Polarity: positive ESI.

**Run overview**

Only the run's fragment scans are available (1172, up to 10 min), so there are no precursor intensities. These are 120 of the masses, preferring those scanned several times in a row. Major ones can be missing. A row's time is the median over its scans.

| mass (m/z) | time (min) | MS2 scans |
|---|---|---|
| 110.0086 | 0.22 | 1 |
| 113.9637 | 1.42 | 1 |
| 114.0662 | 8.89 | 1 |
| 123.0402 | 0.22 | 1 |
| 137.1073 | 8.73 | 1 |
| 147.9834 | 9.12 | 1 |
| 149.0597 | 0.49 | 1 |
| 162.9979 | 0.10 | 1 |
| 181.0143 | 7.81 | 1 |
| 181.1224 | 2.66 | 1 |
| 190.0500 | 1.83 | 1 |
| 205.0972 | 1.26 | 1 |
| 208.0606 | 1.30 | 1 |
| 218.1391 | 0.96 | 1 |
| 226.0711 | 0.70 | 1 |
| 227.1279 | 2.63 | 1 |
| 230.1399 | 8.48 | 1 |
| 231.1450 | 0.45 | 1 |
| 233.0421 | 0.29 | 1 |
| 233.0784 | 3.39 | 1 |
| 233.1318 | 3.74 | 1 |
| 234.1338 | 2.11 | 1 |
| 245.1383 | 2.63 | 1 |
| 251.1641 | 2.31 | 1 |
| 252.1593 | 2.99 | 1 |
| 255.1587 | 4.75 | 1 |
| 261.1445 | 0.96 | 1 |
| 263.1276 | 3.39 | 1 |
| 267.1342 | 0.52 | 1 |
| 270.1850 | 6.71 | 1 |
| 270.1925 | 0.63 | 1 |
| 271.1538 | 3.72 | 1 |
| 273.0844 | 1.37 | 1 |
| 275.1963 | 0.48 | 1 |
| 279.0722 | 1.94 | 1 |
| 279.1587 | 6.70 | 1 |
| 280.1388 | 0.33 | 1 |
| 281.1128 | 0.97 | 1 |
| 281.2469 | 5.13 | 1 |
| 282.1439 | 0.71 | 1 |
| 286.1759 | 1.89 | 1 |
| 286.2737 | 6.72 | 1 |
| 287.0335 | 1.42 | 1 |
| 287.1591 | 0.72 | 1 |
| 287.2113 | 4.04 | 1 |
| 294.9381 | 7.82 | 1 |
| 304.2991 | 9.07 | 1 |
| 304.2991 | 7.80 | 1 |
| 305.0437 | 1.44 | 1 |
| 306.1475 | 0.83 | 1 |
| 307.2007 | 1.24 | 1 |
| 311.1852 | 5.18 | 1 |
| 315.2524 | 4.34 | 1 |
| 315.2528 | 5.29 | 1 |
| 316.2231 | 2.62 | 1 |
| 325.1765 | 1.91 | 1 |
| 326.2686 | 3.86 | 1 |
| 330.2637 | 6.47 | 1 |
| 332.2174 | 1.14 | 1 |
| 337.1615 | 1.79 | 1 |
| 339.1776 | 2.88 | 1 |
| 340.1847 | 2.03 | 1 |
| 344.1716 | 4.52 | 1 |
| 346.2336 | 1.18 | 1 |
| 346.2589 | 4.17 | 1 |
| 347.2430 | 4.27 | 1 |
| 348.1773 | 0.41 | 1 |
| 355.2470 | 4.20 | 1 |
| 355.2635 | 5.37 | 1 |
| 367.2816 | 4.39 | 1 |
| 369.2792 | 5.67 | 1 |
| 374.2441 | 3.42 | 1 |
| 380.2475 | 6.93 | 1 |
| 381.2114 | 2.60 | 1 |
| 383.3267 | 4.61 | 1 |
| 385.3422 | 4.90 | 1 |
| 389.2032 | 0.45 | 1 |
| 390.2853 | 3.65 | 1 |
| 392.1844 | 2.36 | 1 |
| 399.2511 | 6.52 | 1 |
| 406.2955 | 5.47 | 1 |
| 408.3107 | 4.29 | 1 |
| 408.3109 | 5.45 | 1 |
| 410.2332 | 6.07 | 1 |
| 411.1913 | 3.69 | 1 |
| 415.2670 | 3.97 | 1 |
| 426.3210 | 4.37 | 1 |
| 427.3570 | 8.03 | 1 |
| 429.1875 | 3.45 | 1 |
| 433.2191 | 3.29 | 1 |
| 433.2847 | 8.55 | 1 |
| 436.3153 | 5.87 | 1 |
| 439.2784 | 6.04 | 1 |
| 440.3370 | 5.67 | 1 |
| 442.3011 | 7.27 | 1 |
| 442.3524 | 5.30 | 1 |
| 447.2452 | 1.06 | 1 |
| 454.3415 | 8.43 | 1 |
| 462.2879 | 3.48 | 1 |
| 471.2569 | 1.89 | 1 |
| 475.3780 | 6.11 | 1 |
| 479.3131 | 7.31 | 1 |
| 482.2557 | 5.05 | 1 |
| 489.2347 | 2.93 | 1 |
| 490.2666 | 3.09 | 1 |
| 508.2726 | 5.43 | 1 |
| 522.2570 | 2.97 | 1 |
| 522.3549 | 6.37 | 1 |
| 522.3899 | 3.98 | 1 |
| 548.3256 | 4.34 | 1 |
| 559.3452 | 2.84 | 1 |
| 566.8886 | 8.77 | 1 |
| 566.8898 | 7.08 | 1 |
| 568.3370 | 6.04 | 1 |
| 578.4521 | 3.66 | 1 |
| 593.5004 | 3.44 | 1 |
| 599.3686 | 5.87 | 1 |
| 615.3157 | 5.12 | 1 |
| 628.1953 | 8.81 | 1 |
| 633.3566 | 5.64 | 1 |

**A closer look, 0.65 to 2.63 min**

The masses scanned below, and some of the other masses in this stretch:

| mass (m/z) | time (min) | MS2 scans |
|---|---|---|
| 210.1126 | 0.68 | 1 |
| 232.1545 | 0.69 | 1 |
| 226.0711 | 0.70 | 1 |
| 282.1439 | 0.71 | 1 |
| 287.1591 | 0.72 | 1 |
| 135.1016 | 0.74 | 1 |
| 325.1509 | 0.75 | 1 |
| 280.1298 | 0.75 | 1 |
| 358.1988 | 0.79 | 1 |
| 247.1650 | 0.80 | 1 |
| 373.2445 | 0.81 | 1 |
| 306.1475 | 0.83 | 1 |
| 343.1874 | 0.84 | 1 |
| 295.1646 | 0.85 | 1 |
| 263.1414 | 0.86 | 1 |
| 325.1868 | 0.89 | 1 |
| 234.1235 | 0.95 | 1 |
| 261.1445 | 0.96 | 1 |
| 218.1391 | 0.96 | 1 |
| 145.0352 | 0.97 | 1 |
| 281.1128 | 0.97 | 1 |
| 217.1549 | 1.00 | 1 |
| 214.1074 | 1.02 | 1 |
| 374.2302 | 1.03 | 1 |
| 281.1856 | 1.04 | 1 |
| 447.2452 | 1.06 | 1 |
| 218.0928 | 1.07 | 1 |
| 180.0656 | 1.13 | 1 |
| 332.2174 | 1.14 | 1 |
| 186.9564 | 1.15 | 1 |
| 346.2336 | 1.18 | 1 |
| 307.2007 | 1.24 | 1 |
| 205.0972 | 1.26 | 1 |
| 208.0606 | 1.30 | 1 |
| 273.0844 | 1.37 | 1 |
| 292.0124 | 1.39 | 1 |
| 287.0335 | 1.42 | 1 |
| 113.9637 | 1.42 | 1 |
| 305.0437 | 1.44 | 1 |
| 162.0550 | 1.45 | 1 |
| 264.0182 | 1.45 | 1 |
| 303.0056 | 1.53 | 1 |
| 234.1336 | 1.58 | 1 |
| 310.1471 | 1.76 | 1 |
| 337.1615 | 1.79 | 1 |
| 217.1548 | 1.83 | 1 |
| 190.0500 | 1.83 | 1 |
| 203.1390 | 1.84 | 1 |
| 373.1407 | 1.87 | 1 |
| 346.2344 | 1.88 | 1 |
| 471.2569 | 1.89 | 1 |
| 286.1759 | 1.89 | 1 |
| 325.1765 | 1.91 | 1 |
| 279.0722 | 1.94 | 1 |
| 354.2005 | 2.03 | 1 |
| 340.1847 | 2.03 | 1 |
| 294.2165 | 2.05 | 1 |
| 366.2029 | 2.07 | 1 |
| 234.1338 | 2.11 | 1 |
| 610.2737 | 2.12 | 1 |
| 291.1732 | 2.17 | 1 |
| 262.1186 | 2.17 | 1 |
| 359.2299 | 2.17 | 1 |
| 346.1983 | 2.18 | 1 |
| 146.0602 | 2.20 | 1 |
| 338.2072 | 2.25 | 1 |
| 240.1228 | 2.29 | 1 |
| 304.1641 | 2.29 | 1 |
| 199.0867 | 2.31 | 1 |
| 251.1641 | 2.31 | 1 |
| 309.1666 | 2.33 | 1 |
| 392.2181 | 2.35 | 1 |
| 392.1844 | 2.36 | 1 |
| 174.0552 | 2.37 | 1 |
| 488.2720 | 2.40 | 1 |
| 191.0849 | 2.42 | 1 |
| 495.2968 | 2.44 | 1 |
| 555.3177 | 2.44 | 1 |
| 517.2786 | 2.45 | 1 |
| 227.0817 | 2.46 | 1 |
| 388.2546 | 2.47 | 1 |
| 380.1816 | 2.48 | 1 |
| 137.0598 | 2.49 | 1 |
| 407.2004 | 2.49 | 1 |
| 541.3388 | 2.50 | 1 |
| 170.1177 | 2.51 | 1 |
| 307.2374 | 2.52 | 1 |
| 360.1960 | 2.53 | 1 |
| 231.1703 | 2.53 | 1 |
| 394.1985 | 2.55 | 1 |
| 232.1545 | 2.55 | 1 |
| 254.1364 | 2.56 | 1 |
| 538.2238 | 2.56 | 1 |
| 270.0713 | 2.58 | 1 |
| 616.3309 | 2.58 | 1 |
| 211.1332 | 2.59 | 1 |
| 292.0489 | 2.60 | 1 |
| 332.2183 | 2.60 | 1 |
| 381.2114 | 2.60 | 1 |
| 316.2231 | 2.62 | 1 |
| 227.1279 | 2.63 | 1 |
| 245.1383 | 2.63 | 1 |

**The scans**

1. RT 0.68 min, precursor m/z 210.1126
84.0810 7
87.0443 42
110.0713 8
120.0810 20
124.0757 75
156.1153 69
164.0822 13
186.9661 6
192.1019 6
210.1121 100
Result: Composition C11H16NO3+; not identified further.
Peak formulas, by exact mass: 84.0810 C5H10N+; 87.0443 C4H7O2+; 120.0810 C8H10N+ (loss of C3H6O3); 124.0757 C7H10NO+ (loss of C4H6O2); 192.1019 C11H14NO2+ (loss of H2O); 210.1121 C11H16NO3+ (precursor)

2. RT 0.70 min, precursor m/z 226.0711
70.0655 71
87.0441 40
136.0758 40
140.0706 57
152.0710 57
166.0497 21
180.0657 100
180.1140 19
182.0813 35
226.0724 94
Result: Ion C10H12NO5+, likely [M+H]+ of C10H11NO5; structure open.
Peak formulas, by exact mass: 70.0655 C4H8N+; 87.0441 C4H7O2+; 136.0758 C8H10NO+ (loss of C2H2O4); 140.0706 C7H10NO2+ (loss of C3H2O3); 152.0710 C8H10NO2+ (loss of C2H2O3); 166.0497 C8H8NO3+ (loss of C2H4O2); 180.0657 C9H10NO3+ (loss of CH2O2); 182.0813 C9H12NO3+ (loss of CO2); 226.0724 C10H12NO5+ (precursor)

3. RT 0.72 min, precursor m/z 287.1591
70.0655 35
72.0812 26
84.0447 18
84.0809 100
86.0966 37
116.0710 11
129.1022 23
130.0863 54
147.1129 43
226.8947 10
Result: Ion C13H23N2O5+, likely [M+H]+ of C13H22N2O5; structure open. Likely class: Carboxylic acids and derivatives.
Peak formulas, by exact mass: 70.0655 C4H8N+; 72.0812 C4H10N+; 84.0447 C4H6NO+; 84.0809 C5H10N+; 86.0966 C5H12N+; 116.0710 C5H10NO2+; 129.1022 C6H13N2O+; 130.0863 C6H12NO2+; 147.1129 C6H15N2O2+

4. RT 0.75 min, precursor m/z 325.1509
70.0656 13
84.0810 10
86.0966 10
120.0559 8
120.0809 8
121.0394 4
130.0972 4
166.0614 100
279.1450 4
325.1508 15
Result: Tentative formulas, best first: C14H21N4O5+ 0.53. Top candidate: [M+H]+ of C14H20N4O5. Under C14H21N4O5+: assigned product ions: 279.1450 C13H19N4O3+, 166.0614 C7H8N3O2+, 120.0809 C8H10N+, 120.0559 C6H6N3+, 86.0966 C5H12N+, 84.0810 C5H10N+, 70.0656 C4H8N+.

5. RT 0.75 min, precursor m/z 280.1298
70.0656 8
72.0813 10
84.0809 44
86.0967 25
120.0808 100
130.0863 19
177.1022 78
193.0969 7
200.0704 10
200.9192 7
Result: [M+H]+ of C13H17N3O4; a weak lead is asparaginyl-phenylalanine, NC(=O)CC(N)C(=O)NC(Cc1ccccc1)C(=O)O or something close to it. Likely class: Carboxylic acids and derivatives.
Peak formulas, by exact mass: 70.0656 C4H8N+; 72.0813 C4H10N+; 84.0809 C5H10N+; 86.0967 C5H12N+; 120.0808 C8H10N+; 130.0863 C6H12NO2+; 177.1022 C10H13N2O+; 193.0969 C10H13N2O2+ (loss of C3H5NO2); 200.0704 C12H10NO2+

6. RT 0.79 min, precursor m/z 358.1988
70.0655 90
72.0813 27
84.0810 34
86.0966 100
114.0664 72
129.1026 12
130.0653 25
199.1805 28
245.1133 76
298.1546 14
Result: Ion C16H28N3O6+, likely [M+H]+ of C16H27N3O6; structure open.
Peak formulas, by exact mass: 70.0655 C4H8N+; 72.0813 C4H10N+; 84.0810 C5H10N+; 86.0966 C5H12N+; 114.0664 C4H8N3O+; 129.1026 C6H13N2O+; 130.0653 C9H8N+; 199.1805 C11H23N2O+; 245.1133 C10H17N2O5+

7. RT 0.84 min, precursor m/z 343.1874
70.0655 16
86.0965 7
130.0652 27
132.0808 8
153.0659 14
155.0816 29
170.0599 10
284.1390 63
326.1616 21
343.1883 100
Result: [M+H]+ of C17H22N6O2; a weak lead is NC(N)=NCCCC1NC(=O)C(Cc2c[nH]c3ccccc23)NC1=O or something close to it.
Peak formulas, by exact mass: 70.0655 C4H8N+; 86.0965 C5H12N+; 130.0652 C9H8N+; 132.0808 C9H10N+; 153.0659 C7H9N2O2+; 155.0816 C7H11N2O2+; 170.0599 C11H8NO+; 284.1390 C16H18N3O2+ (loss of CH5N3); 326.1616 C17H20N5O2+ (loss of NH3); 343.1883 C17H23N6O2+ (precursor)

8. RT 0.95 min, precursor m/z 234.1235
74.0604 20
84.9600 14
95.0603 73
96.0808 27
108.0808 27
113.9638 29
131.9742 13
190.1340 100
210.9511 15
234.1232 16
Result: Ion formula probably C12H16N3O2+.
Candidates for C12H15N3O2 [M+H]+, with the chance of each: Cc1ccc(C)n1C(Cc1cnc[nH]1)C(=O)O (0.41); Cc1cc(C(=O)O)c(C)n1CCc1cnc[nH]1 (0.09); other (0.50)
Peak formulas, by exact mass: 74.0604 C3H8NO+; 95.0603 C5H7N2+; 96.0808 C6H10N+; 108.0808 C7H10N+; 190.1340 C11H16N3+ (loss of CO2); 234.1232 C12H16N3O2+ (precursor)

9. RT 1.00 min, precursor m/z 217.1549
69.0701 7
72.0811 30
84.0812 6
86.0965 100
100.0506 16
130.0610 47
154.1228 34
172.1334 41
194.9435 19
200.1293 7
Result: Ion C10H21N2O3+, likely [M+H]+ of C10H20N2O3; structure open.
Peak formulas, by exact mass: 69.0701 C5H9+; 72.0811 C4H10N+; 84.0812 C5H10N+; 86.0965 C5H12N+; 154.1228 C9H16NO+ (loss of CH5NO2); 172.1334 C9H18NO2+ (loss of CH3NO); 200.1293 C10H18NO3+ (loss of NH3)

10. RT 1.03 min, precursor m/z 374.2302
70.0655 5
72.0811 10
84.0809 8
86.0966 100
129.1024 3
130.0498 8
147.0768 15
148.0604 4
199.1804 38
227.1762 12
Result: [M+H]+ of C17H31N3O6; a weak lead is Ile-Ile-Glu, CCC(C)C(N)C(=O)NC(C(=O)NC(CCC(=O)O)C(=O)O)C(C)CC or something close to it.
Candidates for C17H31N3O6 [M+H]+, with the chance of each: Ile-Ile-Glu, CCC(C)C(N)C(=O)NC(C(=O)NC(CCC(=O)O)C(=O)O)C(C)CC (0.16); Leu-Leu-Glu, CC(C)CC(N)C(=O)NC(CC(C)C)C(=O)NC(CCC(=O)O)C(=O)O (0.10); Ile-Leu-Glu, CCC(C)C(N)C(=O)NC(CC(C)C)C(=O)NC(CCC(=O)O)C(=O)O (0.07); Leu-Ile-Glu, CCC(C)C(NC(=O)C(N)CC(C)C)C(=O)NC(CCC(=O)O)C(=O)O (0.05); other (0.62)
Peak formulas, by exact mass: 70.0655 C4H8N+; 72.0811 C4H10N+; 84.0809 C5H10N+; 86.0966 C5H12N+; 130.0498 C5H8NO3+; 147.0768 C5H11N2O3+; 148.0604 C5H10NO4+; 199.1804 C11H23N2O+; 227.1762 C12H23N2O2+

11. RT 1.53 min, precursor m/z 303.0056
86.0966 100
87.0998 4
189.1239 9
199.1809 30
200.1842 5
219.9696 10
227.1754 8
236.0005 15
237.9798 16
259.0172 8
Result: Probably not a sample metabolite as such: iron adduct ion, FeC12H11N2O4+. This scan alone may not settle the call.

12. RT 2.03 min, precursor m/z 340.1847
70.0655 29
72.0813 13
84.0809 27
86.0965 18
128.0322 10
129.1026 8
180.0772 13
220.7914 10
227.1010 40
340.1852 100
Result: Ion C14H27N3NaO5+, likely [M+Na]+ of C14H27N3O5; structure open.
Peak formulas, by exact mass: 70.0655 C4H8N+; 72.0813 C4H10N+; 84.0809 C5H10N+; 86.0965 C5H12N+; 128.0322 C3H7NNaO3+; 129.1026 C6H13N2O+; 180.0772 C8H10N3O2+; 227.1010 C8H16N2NaO4+; 340.1852 C14H27N3NaO5+ (precursor)

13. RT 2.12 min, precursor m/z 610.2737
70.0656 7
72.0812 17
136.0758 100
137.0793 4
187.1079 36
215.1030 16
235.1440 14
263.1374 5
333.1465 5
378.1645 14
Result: [2M+NH4]+ of C14H20N2O3S; a weak lead is H-Phe-Met-OH, CSCCC(NC(=O)C(N)Cc1ccccc1)C(=O)O or something close to it. Another ion of the same compound would help confirm this.
Peak formulas, by exact mass: 70.0656 C4H8N+; 72.0812 C4H10N+; 136.0758 C8H10NO+; 187.1079 C8H15N2O3+; 215.1030 C9H15N2O4+; 235.1440 C13H19N2O2+

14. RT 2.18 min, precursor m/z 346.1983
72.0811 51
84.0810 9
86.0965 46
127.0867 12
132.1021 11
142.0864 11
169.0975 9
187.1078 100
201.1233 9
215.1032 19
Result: [M+H]+ of C15H27N3O6; a weak lead is Asp-Val-Leu, CC(C)CC(NC(=O)C(NC(=O)C(N)CC(=O)O)C(C)C)C(=O)O or something close to it.
Candidates for C15H27N3O6 [M+H]+, with the chance of each: Asp-Val-Leu, CC(C)CC(NC(=O)C(NC(=O)C(N)CC(=O)O)C(C)C)C(=O)O (0.29); Asp-Val-Ile, CCC(C)C(NC(=O)C(NC(=O)C(N)CC(=O)O)C(C)C)C(=O)O (0.12); other (0.59)
Peak formulas, by exact mass: 72.0811 C4H10N+; 84.0810 C5H10N+; 86.0965 C5H12N+; 127.0867 C6H11N2O+; 132.1021 C6H14NO2+; 142.0864 C7H12NO2+; 169.0975 C8H13N2O2+; 187.1078 C8H15N2O3+; 201.1233 C9H17N2O3+; 215.1032 C9H15N2O4+

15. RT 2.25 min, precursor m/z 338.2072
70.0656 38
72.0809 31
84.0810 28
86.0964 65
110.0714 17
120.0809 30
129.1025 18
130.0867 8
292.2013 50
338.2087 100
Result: Ion C17H28N3O4+, likely [M+H]+ of C17H27N3O4; structure open. This scan alone may not settle the call.
Peak formulas, by exact mass: 70.0656 C4H8N+; 72.0809 C4H10N+; 84.0810 C5H10N+; 86.0964 C5H12N+; 110.0714 C5H8N3+; 120.0809 C8H10N+; 129.1025 C6H13N2O+; 130.0867 C6H12NO2+; 292.2013 C16H26N3O2+ (loss of CH2O2); 338.2087 C17H28N3O4+ (precursor)

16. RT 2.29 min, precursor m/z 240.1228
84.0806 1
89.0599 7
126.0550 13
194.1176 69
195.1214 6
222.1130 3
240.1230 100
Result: Ion C12H18NO4+, likely [M+H]+ of C12H17NO4; structure open.
Peak formulas, by exact mass: 89.0599 C4H9O2+; 126.0550 C6H8NO2+; 194.1176 C11H16NO2+ (loss of CH2O2); 222.1130 C12H16NO3+ (loss of H2O); 240.1230 C12H18NO4+ (precursor)

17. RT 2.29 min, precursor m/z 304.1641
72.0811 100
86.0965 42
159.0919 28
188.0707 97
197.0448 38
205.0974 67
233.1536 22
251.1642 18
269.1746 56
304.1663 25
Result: C16H21N3O3, [M+H]+: Val-trp or an isomer (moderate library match). CC(C)C(N)C(=O)NC(Cc1c[nH]c2ccccc12)C(=O)O.
Peak formulas, by exact mass: 72.0811 C4H10N+; 86.0965 C5H12N+; 159.0919 C10H11N2+; 188.0707 C11H10NO2+; 205.0974 C11H13N2O2+ (loss of C5H9NO); 304.1663 C16H22N3O3+ (precursor)

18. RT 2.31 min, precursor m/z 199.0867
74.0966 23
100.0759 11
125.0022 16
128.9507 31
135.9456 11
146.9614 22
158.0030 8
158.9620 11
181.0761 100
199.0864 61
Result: Ion C12H11N2O+, likely [M+H]+ of C12H10N2O; structure open.

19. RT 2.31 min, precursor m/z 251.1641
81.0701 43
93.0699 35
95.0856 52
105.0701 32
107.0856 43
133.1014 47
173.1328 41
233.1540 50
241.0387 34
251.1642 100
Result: Composition C15H23O3+; not identified further.
Peak formulas, by exact mass: 81.0701 C6H9+; 93.0699 C7H9+; 95.0856 C7H11+; 105.0701 C8H9+; 107.0856 C8H11+; 133.1014 C10H13+; 173.1328 C13H17+ (loss of C2H6O3); 233.1540 C15H21O2+ (loss of H2O); 251.1642 C15H23O3+ (precursor)

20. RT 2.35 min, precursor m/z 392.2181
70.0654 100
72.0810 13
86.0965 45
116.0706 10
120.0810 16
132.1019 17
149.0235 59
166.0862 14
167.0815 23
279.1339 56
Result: Ion C20H30N3O5+, likely [M+H]+ of C20H29N3O5; structure open.
Candidates for C20H29N3O5 [M+H]+, with the chance of each: Leu-Pro-Tyr, CC(C)CC(N)C(=O)N1CCCC1C(=O)NC(Cc1ccc(O)cc1)C(=O)O (0.06); Ile-Pro-Tyr, CCC(C)C(N)C(=O)N1CCCC1C(=O)NC(Cc1ccc(O)cc1)C(=O)O (0.03); Leu-Tyr-Pro, CC(C)CC(N)C(=O)NC(Cc1ccc(O)cc1)C(=O)N1CCCC1C(=O)O (0.03); other (0.88)
Peak formulas, by exact mass: 70.0654 C4H8N+; 72.0810 C4H10N+; 86.0965 C5H12N+; 116.0706 C5H10NO2+; 120.0810 C8H10N+; 132.1019 C6H14NO2+; 149.0235 C8H5O3+; 166.0862 C9H12NO2+; 167.0815 C8H11N2O2+; 279.1339 C14H19N2O4+

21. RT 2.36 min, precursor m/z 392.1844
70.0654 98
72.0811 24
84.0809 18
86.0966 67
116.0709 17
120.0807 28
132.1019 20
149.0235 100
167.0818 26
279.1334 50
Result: Ion formula probably C16H30N3O6S+. This scan alone may not settle the call.
Peak formulas, by exact mass: 70.0654 C4H8N+; 72.0811 C4H10N+; 84.0809 C5H10N+; 86.0966 C5H12N+; 116.0709 C5H10NO2+; 120.0807 C8H10N+; 132.1019 C6H14NO2+; 149.0235 C8H5O3+; 167.0818 C8H11N2O2+; 279.1334 C14H19N2O4+

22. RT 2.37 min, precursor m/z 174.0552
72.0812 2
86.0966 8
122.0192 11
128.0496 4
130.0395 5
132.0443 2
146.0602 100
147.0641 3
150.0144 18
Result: Ion C10H8NO2+, likely [M+H]+ of C10H7NO2; structure open.
Candidates for C10H7NO2 [M+H]+, with the chance of each: 2-quinolinecarboxylic acid, O=C(O)c1ccc2ccccc2n1 (0.24); other (0.76)
Peak formulas, by exact mass: 128.0496 C9H6N+ (loss of CH2O2); 146.0602 C9H8NO+ (loss of CO)

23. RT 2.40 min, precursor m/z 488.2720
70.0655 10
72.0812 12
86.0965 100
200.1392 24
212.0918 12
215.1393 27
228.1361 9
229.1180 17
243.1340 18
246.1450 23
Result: Ion C21H38N5O8+, likely [M+H]+ of C21H37N5O8; structure open.
Peak formulas, by exact mass: 70.0655 C4H8N+; 72.0812 C4H10N+; 86.0965 C5H12N+; 200.1392 C9H18N3O2+; 212.0918 C10H14NO4+; 215.1393 C10H19N2O3+; 229.1180 C10H17N2O4+; 243.1340 C11H19N2O4+; 246.1450 C10H20N3O4+

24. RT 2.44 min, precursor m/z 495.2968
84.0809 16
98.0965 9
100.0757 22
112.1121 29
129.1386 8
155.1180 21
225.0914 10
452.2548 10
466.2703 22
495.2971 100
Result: Ion C28H39N4O4+, likely [M+H]+ of C28H38N4O4; structure open.
Candidates for C28H38N4O4 [M+H]+, with the chance of each: O=C1CC2NCCCNCCCCN(CCCN1)C(=O)CCc1ccc(O)c(c1)Oc1ccc2cc1 (in silico) (0.18); other (0.82)
Peak formulas, by exact mass: 84.0809 C5H10N+; 98.0965 C6H12N+; 100.0757 C5H10NO+; 112.1121 C7H14N+; 129.1386 C7H17N2+; 155.1180 C8H15N2O+; 225.0914 C15H13O2+; 452.2548 C26H34N3O4+ (loss of C2H5N); 466.2703 C27H36N3O4+ (loss of CH3N); 495.2971 C28H39N4O4+ (precursor)

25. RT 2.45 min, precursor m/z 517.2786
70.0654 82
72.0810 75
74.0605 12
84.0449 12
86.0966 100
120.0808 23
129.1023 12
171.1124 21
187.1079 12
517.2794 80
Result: Elutes with scan 24, and the two masses fit one molecule, C28H38N4O4, as [M+H]+ there and [M+Na]+ here. That would make the ion C28H38N4NaO4+.
Peak formulas, by exact mass: 70.0654 C4H8N+; 72.0810 C4H10N+; 74.0605 C3H8NO+; 84.0449 C4H6NO+; 86.0966 C5H12N+; 120.0808 C8H10N+; 129.1023 C6H13N2O+; 171.1124 C8H15N2O2+; 187.1079 C8H15N2O3+; 517.2794 C28H38N4NaO4+ (precursor)

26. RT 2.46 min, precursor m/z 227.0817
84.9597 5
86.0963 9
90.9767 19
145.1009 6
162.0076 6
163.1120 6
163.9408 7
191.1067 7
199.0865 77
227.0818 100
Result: Ion formula probably C13H11N2O2+.
Peak formulas, by exact mass: 199.0865 C12H11N2O+ (loss of CO); 227.0818 C13H11N2O2+ (precursor)

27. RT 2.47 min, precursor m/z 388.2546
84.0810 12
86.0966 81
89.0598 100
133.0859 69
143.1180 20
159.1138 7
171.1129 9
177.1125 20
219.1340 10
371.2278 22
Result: Composition C16H38NO9+; not identified further.
Peak formulas, by exact mass: 89.0598 C4H9O2+; 133.0859 C6H13O3+; 177.1125 C8H17O4+; 371.2278 C16H35O9+ (loss of NH3)

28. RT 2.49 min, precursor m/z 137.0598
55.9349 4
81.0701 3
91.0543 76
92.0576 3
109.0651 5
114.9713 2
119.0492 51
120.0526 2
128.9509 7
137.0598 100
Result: Composition C8H9O2+; not identified further.
Peak formulas, by exact mass: 81.0701 C6H9+ (loss of C2O2); 91.0543 C7H7+ (loss of CH2O2); 109.0651 C7H9O+ (loss of CO); 119.0492 C8H7O+ (loss of H2O); 137.0598 C8H9O2+ (precursor)

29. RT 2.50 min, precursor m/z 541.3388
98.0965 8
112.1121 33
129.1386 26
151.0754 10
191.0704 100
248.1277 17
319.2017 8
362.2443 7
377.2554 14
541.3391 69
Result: Ion C30H45N4O5+, likely [M+H]+ of C30H44N4O5; structure open.
Peak formulas, by exact mass: 98.0965 C6H12N+; 112.1121 C7H14N+; 129.1386 C7H17N2+; 151.0754 C9H11O2+; 191.0704 C11H11O3+; 248.1277 C14H18NO3+; 319.2017 C18H27N2O3+; 362.2443 C20H32N3O3+; 377.2554 C20H33N4O3+; 541.3391 C30H45N4O5+ (precursor)

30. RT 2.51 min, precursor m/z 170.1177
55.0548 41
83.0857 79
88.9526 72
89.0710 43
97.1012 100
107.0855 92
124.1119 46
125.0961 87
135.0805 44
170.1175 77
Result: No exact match. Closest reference: Azelaic acid, O=C(O)CCCCCCCC(=O)O ([M+H-H2O]+ 171.1016), shifted by -0.9840 (+HN -O). 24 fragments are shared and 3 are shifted. Ion formula C9H16NO2+. The scaffold is a hypothesis.
Peak formulas, by exact mass: 55.0548 C4H7+; 83.0857 C6H11+ (loss of C3H5NO2); 97.1012 C7H13+ (loss of C2H3NO2); 107.0855 C8H11+ (loss of CH5NO2); 124.1119 C8H14N+ (loss of CH2O2); 125.0961 C8H13O+ (loss of CH3NO); 135.0805 C9H11O+ (loss of H2O + NH3); 170.1175 C9H16NO2+ (precursor)

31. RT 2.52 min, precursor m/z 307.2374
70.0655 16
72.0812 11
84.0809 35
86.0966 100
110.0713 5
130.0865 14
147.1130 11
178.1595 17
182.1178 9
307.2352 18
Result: Composition C18H31N2O2+; not identified further.
Peak formulas, by exact mass: 70.0655 C4H8N+; 72.0812 C4H10N+; 84.0809 C5H10N+; 86.0966 C5H12N+; 130.0865 C6H12NO2+; 147.1130 C6H15N2O2+; 178.1595 C12H20N+; 182.1178 C10H16NO2+; 307.2352 C18H31N2O2+ (precursor)

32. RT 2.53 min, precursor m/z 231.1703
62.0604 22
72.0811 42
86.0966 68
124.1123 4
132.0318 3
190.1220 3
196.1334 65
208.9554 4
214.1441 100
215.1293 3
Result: Ion C11H23N2O3+, likely [M+H]+ of C11H22N2O3; structure open. Likely class: Carboxylic acids and derivatives.
Candidates for C11H22N2O3 [M+H]+, with the chance of each: Valylleucine, CC(C)CC(NC(=O)C(N)C(C)C)C(=O)O (0.17); ValylIsoleucine, CCC(C)C(NC(=O)C(N)C(C)C)C(=O)O (0.11); other (0.72)
Peak formulas, by exact mass: 62.0604 C2H8NO+; 72.0811 C4H10N+; 86.0966 C5H12N+; 124.1123 C8H14N+; 196.1334 C11H18NO2+ (loss of H2O + NH3); 214.1441 C11H20NO3+ (loss of NH3)

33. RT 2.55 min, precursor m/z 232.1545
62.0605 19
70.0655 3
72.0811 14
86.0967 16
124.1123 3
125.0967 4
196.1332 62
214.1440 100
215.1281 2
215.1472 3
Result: Composition C11H22NO4+; not identified further.
Peak formulas, by exact mass: 62.0605 C2H8NO+; 72.0811 C4H10N+; 86.0967 C5H12N+; 196.1332 C11H18NO2+ (loss of 2 H2O); 214.1440 C11H20NO3+ (loss of H2O)

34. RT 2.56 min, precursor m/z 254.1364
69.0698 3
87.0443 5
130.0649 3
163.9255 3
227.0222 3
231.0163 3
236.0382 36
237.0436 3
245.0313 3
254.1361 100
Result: Composition C11H21NNaO4+; not identified further. Another ion of the same compound would help confirm this.

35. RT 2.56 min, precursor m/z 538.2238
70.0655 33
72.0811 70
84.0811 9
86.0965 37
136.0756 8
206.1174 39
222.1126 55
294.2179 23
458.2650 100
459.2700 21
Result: Ion C25H36N3O8S+, likely [M+H]+ of C25H35N3O8S; structure open.
Peak formulas, by exact mass: 70.0655 C4H8N+; 72.0811 C4H10N+; 84.0811 C5H10N+; 86.0965 C5H12N+; 136.0756 C8H10NO+; 206.1174 C12H16NO2+; 222.1126 C12H16NO3+; 294.2179 C16H28N3O2+; 458.2650 C25H36N3O5+ (loss of SO3)

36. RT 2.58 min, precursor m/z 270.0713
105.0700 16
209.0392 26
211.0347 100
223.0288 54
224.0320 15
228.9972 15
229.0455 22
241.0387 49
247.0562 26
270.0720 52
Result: Probably not a sample metabolite as such: calcium adduct ion, CaC10H18N2O2S+.

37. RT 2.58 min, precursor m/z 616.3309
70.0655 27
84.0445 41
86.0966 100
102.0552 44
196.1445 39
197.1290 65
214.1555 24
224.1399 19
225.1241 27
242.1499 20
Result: Ion C26H46N7O10+, likely [M+H]+ of C26H45N7O10; structure open.
Peak formulas, by exact mass: 70.0655 C4H8N+; 84.0445 C4H6NO+; 86.0966 C5H12N+; 102.0552 C4H8NO2+; 196.1445 C10H18N3O+; 197.1290 C10H17N2O2+; 214.1555 C10H20N3O2+; 224.1399 C11H18N3O2+; 225.1241 C11H17N2O3+; 242.1499 C11H20N3O3+

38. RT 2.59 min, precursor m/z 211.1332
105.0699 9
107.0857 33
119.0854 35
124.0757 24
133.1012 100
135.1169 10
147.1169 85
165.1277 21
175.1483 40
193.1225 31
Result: Ion C12H19O3+, likely [M+H]+ of C12H18O3; structure open.
Peak formulas, by exact mass: 105.0699 C8H9+; 107.0857 C8H11+; 119.0854 C9H11+ (loss of C3H8O3); 133.1012 C10H13+ (loss of C2H6O3); 135.1169 C10H15+ (loss of C2H4O3); 147.1169 C11H15+ (loss of CH2O2 + H2O); 165.1277 C11H17O+ (loss of CH2O2); 193.1225 C12H17O2+ (loss of H2O)

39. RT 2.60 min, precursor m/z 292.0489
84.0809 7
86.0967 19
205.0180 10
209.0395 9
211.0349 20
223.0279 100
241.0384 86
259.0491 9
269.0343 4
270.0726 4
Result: By mass alone: 86.0967 C5H12N+, 84.0809 C5H10N+. Often a marker: 86.0967 (leucine or isoleucine immonium); isomers are possible.

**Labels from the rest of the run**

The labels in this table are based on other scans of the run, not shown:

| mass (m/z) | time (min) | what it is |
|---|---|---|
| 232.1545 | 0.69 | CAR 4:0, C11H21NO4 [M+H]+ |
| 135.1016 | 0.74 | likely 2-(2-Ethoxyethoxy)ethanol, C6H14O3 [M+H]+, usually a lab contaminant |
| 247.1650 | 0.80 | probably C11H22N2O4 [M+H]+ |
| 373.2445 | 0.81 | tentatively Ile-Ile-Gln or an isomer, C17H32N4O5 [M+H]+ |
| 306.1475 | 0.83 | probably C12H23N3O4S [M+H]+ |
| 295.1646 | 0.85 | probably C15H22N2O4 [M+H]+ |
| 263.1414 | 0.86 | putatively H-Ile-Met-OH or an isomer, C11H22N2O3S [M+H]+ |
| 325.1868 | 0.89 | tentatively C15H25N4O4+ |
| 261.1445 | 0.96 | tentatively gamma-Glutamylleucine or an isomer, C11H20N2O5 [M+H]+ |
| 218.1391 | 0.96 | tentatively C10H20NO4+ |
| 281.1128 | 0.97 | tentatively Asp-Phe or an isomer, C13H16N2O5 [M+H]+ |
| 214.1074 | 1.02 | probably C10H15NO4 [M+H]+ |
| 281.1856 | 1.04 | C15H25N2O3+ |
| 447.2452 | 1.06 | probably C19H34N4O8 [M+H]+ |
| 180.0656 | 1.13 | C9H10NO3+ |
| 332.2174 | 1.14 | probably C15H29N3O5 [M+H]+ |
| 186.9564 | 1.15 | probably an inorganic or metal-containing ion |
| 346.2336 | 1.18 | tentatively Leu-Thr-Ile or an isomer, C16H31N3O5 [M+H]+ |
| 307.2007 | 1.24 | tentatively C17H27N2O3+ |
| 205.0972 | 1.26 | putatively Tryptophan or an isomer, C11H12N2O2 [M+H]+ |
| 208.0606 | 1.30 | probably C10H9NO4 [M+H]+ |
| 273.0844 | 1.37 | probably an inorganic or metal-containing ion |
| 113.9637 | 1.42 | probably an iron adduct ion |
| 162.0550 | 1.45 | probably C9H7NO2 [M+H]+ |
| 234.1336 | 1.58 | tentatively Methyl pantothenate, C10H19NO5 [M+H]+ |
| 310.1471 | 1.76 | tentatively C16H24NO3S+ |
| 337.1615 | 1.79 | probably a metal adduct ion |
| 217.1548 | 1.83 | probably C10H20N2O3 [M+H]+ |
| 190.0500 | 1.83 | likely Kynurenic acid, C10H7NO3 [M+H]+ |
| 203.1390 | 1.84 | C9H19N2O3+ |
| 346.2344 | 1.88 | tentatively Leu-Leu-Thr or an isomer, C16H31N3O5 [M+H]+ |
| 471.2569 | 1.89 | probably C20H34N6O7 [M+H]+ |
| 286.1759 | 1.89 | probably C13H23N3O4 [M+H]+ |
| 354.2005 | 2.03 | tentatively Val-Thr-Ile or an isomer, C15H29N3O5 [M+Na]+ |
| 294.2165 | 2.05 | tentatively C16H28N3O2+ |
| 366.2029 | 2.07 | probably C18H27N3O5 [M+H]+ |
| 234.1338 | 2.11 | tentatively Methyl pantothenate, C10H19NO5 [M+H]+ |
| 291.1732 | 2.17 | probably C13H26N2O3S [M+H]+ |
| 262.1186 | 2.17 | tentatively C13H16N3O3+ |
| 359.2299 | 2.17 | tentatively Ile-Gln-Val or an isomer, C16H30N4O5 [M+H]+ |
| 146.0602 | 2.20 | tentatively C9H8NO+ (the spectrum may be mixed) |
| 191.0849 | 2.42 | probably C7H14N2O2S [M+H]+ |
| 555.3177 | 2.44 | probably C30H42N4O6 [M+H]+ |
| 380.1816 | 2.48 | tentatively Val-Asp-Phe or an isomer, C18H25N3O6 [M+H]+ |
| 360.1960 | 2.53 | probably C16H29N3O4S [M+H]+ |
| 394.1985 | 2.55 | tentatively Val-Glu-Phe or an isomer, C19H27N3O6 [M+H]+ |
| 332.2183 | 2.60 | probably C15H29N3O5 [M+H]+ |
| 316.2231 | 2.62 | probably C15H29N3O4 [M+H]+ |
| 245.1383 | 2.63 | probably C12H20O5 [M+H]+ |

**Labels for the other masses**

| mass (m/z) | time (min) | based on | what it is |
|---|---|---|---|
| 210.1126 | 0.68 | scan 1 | C11H16NO3+ |
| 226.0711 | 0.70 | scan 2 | probably C10H11NO5 [M+H]+ |
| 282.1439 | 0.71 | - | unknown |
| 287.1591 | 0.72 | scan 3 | probably C13H22N2O5 [M+H]+ |
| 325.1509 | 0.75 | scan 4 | unknown |
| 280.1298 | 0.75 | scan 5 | tentatively asparaginyl-phenylalanine or an isomer, C13H17N3O4 [M+H]+ |
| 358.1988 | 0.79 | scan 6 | probably C16H27N3O6 [M+H]+ |
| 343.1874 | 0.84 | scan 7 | tentatively NC(N)=NCCCC1NC(=O)C(Cc2c[nH]c3ccccc23)NC1=O or an isomer, C17H22N6O2 [M+H]+ |
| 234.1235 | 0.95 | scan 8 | tentatively C12H16N3O2+ |
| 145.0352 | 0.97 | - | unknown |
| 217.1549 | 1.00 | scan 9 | probably C10H20N2O3 [M+H]+ |
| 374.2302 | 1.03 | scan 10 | tentatively Ile-Ile-Glu or an isomer, C17H31N3O6 [M+H]+ |
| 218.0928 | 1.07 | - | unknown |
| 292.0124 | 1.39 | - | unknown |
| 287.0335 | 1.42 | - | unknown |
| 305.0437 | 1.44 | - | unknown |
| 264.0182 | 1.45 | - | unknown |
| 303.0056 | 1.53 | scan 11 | probably an iron adduct ion |
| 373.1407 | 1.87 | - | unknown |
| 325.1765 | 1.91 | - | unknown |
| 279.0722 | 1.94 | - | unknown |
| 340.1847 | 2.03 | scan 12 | probably C14H27N3O5 [M+Na]+ |
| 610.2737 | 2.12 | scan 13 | tentatively H-Phe-Met-OH or an isomer, C14H20N2O3S [2M+NH4]+ |
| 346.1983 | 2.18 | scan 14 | tentatively Asp-Val-Leu or an isomer, C15H27N3O6 [M+H]+ |
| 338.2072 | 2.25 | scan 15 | probably C17H27N3O4 [M+H]+ |
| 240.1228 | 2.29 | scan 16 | probably C12H17NO4 [M+H]+ |
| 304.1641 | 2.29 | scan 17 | tentatively Val-trp or an isomer, C16H21N3O3 [M+H]+ |
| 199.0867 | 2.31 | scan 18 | probably C12H10N2O [M+H]+ |
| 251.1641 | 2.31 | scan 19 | C15H23O3+ |
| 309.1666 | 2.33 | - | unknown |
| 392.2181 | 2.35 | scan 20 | probably C20H29N3O5 [M+H]+ |
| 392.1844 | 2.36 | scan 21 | tentatively C16H30N3O6S+ |
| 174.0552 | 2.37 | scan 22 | probably C10H7NO2 [M+H]+ |
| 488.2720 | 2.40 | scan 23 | probably C21H37N5O8 [M+H]+ |
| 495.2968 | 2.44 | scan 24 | probably C28H38N4O4 [M+H]+ |
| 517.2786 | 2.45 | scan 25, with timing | probably [M+Na]+ of the molecule that gives 495.2968 (C28H38N4O4) |
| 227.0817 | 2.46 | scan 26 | tentatively C13H11N2O2+ |
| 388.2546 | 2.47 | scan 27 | C16H38NO9+ |
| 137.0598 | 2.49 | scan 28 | C8H9O2+ |
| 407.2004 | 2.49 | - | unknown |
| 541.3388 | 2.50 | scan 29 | probably C30H44N4O5 [M+H]+ |
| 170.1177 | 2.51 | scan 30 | C9H16NO2+ |
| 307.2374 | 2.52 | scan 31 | C18H31N2O2+ |
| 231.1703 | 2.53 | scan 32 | probably C11H22N2O3 [M+H]+ |
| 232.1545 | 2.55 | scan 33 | C11H22NO4+ |
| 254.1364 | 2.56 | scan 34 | probably C11H21NNaO4+ |
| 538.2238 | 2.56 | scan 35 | probably C25H35N3O8S [M+H]+ |
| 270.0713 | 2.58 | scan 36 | probably a calcium adduct ion |
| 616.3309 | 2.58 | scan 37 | probably C26H45N7O10 [M+H]+ |
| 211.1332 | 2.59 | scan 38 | probably C12H18O3 [M+H]+ |
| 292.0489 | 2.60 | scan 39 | unknown |
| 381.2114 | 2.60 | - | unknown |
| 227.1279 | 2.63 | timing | probably [M+H-H2O]+ of the molecule that gives 245.1383 (C12H20O5) |

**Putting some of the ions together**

- At 2.44 min, 2 masses probably come from one molecule, C28H38N4O4: 495.2968 [M+H]+ and 517.2786 [M+Na]+.
- At 2.63 min, 2 masses probably come from one molecule, C12H20O5: 245.1383 [M+H]+ and 227.1279 [M+H-H2O]+.